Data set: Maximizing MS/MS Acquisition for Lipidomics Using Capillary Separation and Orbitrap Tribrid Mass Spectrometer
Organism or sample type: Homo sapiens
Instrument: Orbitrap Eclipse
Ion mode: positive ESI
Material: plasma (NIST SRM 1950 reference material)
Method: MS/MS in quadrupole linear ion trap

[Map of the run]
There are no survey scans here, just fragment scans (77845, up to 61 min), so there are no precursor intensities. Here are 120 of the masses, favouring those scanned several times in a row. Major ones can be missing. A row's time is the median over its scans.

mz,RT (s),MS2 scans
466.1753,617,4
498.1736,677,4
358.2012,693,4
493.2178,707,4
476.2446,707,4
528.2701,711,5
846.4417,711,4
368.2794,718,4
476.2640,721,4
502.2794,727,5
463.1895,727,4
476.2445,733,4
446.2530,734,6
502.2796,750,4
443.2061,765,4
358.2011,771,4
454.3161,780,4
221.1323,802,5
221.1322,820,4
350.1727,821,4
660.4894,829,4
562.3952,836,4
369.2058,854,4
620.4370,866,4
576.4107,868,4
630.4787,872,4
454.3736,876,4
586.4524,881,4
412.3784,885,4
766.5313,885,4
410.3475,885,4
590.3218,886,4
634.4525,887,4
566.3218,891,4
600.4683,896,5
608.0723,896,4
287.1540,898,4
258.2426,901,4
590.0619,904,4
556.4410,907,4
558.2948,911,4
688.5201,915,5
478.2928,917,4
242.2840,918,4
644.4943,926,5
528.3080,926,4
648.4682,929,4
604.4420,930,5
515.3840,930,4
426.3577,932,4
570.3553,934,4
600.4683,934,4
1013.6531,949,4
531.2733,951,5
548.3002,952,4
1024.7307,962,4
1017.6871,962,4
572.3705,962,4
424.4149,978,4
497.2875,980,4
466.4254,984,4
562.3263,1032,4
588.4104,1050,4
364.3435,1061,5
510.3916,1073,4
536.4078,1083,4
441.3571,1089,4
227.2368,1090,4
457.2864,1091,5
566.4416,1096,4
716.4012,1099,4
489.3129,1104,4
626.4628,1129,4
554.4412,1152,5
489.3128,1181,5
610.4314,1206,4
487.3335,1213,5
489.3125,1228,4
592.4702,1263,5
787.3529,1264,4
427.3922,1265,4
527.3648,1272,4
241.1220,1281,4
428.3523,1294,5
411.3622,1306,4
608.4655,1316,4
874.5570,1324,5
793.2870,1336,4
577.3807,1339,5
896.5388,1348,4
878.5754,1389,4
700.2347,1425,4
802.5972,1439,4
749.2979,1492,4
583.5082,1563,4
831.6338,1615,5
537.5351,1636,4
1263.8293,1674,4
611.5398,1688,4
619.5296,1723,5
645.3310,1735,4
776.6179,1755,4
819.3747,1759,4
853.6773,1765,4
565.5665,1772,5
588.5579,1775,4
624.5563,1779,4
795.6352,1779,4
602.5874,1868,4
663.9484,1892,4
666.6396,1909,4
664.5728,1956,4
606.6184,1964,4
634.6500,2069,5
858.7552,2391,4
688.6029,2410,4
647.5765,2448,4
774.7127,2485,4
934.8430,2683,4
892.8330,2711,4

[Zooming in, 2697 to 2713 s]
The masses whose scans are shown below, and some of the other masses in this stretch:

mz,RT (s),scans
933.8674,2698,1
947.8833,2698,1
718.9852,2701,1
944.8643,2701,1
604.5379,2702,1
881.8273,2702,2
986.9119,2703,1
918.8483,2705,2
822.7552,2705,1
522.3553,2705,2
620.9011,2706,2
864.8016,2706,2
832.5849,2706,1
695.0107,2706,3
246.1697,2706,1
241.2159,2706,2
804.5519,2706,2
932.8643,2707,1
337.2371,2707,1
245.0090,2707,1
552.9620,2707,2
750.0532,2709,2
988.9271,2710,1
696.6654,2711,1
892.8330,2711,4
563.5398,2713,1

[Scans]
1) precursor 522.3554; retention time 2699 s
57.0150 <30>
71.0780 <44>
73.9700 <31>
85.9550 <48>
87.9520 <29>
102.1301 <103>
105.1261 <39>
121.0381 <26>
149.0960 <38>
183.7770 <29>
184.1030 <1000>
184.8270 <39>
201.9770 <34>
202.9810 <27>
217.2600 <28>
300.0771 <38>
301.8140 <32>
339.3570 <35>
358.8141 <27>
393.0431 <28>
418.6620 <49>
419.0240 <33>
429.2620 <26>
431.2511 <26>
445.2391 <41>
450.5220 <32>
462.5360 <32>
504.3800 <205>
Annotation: Ion formula probably C26H53NO7P+. This scan alone may not settle the call. Some main peaks are unassigned, so the spectrum may be mixed.

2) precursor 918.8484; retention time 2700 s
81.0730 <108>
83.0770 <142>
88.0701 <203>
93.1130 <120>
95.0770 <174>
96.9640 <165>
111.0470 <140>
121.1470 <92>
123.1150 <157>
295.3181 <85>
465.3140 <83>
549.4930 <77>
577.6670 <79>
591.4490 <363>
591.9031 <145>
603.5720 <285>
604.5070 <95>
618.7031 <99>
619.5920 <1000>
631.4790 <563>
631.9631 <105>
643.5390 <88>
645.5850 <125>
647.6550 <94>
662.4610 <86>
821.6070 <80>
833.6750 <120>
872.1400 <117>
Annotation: Ion formula probably C58H112NO6+. Some main peaks are unassigned, so the spectrum may be mixed.

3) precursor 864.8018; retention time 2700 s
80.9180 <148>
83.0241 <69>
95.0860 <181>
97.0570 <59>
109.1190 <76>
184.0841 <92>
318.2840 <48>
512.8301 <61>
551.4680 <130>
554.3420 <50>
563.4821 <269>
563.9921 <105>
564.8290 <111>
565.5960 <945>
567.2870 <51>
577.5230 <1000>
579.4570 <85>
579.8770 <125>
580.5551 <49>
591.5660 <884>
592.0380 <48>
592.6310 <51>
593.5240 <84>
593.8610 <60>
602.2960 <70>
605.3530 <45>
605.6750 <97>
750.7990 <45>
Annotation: Ion formula probably C54H106NO6+.

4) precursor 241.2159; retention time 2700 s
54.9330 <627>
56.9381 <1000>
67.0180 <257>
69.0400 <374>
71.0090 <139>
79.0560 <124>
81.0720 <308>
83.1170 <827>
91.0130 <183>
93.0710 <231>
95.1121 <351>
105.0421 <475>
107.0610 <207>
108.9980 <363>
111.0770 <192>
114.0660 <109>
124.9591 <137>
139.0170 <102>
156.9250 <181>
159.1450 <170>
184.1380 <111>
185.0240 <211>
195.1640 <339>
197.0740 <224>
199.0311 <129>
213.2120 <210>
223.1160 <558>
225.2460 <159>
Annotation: Ion formula probably C15H29O2+. This scan alone may not settle the call. Some main peaks are unassigned, so the spectrum may be mixed.

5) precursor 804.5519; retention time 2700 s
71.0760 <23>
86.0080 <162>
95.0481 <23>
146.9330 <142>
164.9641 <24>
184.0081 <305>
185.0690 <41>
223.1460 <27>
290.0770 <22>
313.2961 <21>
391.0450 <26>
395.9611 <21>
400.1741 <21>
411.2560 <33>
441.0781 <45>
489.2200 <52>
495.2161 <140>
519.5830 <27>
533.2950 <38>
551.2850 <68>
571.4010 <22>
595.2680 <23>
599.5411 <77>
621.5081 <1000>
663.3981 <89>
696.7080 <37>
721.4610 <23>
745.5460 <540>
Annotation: Ion formula probably C44H80NNaO8P+.

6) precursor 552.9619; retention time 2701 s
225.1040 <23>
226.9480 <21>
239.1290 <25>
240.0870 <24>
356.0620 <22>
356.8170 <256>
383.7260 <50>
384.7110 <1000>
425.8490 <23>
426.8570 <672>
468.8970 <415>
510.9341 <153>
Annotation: Reads as inorganic or metal-containing ion. Estimated probability 0.65.

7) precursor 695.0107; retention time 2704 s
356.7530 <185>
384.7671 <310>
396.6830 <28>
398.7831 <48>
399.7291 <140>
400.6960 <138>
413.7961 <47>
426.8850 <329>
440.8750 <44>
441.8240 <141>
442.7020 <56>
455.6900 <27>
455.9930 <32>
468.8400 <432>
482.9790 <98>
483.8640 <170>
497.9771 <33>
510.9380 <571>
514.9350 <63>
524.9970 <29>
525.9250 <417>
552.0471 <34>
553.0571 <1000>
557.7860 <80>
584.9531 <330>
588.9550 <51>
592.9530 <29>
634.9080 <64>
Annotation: Reads as inorganic or metal-containing ion. Estimated probability 0.65.

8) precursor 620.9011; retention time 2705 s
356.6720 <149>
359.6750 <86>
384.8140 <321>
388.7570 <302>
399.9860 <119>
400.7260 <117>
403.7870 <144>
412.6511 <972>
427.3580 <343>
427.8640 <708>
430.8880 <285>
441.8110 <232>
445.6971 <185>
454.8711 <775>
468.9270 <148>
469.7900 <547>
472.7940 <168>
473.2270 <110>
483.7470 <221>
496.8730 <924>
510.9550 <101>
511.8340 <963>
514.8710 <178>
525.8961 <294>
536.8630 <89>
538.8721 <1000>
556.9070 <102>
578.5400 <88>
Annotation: Reads as inorganic or metal-containing ion. Estimated probability 0.65.

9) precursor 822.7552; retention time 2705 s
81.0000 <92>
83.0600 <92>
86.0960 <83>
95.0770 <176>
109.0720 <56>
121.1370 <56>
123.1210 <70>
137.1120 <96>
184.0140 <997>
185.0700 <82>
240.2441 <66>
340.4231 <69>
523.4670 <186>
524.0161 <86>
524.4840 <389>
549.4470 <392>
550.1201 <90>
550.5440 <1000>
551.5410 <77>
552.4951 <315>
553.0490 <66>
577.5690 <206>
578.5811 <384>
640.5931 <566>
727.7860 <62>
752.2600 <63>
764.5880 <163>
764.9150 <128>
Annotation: Ion formula probably C51H100NO6+.

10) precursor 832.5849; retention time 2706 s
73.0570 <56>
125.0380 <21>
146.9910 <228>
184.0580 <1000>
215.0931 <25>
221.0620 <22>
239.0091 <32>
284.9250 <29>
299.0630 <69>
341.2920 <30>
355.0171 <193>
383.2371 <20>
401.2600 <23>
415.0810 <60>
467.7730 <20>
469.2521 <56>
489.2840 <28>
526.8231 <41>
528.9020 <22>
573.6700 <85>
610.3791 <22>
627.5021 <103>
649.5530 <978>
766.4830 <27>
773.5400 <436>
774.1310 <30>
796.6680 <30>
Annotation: Ion formula probably C48H83NO8P+.

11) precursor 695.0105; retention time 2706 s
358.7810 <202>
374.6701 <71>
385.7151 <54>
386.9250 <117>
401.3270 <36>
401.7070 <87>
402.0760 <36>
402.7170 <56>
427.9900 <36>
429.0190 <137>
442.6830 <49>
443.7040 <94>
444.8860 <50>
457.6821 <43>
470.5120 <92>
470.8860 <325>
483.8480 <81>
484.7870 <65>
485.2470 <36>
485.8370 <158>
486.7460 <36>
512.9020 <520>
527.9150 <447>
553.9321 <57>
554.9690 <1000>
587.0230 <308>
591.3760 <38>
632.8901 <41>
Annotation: Reads as inorganic or metal-containing ion. Estimated probability 0.65.

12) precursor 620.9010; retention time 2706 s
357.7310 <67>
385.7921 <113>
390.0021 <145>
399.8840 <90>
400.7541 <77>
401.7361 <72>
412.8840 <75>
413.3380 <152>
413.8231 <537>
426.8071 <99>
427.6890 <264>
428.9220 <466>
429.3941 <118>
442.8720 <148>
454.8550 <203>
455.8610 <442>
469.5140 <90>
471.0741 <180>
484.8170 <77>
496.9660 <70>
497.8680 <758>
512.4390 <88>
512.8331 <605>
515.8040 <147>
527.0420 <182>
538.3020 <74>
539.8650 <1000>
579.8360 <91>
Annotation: Reads as inorganic or metal-containing ion. Estimated probability 0.65.

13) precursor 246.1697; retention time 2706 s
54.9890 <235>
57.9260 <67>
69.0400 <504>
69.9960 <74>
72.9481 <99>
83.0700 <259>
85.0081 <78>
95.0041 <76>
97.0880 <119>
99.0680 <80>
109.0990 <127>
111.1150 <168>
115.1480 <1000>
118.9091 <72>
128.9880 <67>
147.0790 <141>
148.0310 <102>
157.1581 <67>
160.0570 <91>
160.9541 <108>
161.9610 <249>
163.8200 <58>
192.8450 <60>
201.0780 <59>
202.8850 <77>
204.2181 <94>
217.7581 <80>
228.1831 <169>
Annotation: Not annotated.

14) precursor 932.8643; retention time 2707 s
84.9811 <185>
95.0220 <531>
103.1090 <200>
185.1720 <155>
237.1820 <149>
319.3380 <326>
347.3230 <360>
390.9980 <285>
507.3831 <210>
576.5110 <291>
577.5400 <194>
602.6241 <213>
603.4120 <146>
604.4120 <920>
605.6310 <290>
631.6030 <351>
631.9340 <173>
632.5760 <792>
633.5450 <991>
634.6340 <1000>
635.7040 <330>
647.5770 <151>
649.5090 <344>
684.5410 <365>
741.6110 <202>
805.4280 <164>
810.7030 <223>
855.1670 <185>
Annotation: Ion formula probably C59H114NO6+.

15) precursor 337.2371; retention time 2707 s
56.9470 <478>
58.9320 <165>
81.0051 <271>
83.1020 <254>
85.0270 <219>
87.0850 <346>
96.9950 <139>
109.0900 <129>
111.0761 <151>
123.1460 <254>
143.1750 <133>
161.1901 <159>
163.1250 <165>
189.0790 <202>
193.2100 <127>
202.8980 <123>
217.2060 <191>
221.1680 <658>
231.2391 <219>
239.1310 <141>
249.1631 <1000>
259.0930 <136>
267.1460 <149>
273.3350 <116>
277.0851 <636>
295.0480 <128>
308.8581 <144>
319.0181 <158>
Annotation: Ion formula probably C20H33O4+. Some main peaks are unassigned, so the spectrum may be mixed.

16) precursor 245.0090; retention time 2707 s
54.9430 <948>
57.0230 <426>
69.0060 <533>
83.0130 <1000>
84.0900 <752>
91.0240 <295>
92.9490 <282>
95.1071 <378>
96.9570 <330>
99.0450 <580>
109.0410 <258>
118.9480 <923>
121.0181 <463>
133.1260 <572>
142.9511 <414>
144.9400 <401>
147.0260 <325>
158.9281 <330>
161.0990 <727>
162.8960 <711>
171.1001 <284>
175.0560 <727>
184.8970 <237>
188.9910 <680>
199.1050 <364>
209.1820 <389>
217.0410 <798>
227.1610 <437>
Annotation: Unassigned.

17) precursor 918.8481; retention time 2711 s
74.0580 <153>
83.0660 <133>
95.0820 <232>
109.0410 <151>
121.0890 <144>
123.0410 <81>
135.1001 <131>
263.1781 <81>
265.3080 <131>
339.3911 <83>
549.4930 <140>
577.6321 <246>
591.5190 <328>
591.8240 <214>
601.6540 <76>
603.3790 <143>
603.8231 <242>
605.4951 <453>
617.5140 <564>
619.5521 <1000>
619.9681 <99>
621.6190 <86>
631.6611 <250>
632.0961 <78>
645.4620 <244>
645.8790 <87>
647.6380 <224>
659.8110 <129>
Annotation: Ion formula probably C58H112NO6+.

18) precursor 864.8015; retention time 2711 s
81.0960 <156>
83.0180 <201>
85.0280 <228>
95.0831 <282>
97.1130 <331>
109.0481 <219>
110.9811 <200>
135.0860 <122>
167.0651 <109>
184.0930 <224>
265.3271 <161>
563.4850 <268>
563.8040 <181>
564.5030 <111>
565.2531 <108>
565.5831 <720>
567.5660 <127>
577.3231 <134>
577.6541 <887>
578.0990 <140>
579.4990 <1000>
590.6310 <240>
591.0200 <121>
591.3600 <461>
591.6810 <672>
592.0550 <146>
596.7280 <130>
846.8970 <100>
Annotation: Ion formula probably C54H106NO6+.

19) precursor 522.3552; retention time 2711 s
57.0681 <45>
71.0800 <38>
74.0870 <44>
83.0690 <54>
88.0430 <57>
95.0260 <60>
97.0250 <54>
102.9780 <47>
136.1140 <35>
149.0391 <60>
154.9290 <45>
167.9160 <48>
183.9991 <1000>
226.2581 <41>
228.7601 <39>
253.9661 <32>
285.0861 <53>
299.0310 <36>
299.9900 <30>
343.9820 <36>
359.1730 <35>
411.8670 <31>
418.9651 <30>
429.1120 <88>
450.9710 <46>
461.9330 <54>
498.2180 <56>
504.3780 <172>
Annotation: Ion formula probably C26H53NO7P+. Estimated probability 0.66.
Assigned peaks: m/z 183.9991 C3H7NO6P+

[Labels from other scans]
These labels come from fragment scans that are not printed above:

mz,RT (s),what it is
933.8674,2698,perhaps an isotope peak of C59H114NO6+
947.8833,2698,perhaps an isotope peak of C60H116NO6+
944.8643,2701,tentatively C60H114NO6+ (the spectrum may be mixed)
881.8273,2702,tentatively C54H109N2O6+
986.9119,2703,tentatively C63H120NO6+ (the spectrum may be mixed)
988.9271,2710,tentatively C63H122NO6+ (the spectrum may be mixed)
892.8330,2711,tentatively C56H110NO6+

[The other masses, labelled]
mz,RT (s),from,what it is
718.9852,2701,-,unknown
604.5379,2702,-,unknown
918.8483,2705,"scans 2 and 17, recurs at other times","tentatively C58H112NO6+ (the spectrum may be mixed) (perhaps background, or a peak's tail)"
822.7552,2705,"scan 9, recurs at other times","tentatively C51H100NO6+ (perhaps background, or a peak's tail)"
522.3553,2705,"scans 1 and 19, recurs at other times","tentatively C26H53NO7P+ (the spectrum may be mixed) (perhaps background, or a peak's tail)"
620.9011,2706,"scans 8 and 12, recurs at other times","probably an inorganic or metal-containing ion (perhaps background, or a peak's tail)"
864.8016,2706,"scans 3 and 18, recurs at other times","tentatively C54H106NO6+ (perhaps background, or a peak's tail)"
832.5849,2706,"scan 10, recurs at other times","tentatively C48H83NO8P+ (perhaps background, or a peak's tail)"
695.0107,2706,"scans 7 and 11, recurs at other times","probably an inorganic or metal-containing ion (perhaps background, or a peak's tail)"
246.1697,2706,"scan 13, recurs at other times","unknown (perhaps background, or a peak's tail)"
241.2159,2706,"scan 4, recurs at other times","tentatively C15H29O2+ (the spectrum may be mixed) (perhaps background, or a peak's tail)"
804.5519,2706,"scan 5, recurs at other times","tentatively C44H80NNaO8P+ (perhaps background, or a peak's tail)"
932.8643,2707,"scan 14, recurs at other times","tentatively C59H114NO6+ (perhaps background, or a peak's tail)"
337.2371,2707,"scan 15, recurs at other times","tentatively C20H33O4+ (the spectrum may be mixed) (perhaps background, or a peak's tail)"
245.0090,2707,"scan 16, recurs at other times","unknown (perhaps background, or a peak's tail)"
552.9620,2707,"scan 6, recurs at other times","probably an inorganic or metal-containing ion (perhaps background, or a peak's tail)"
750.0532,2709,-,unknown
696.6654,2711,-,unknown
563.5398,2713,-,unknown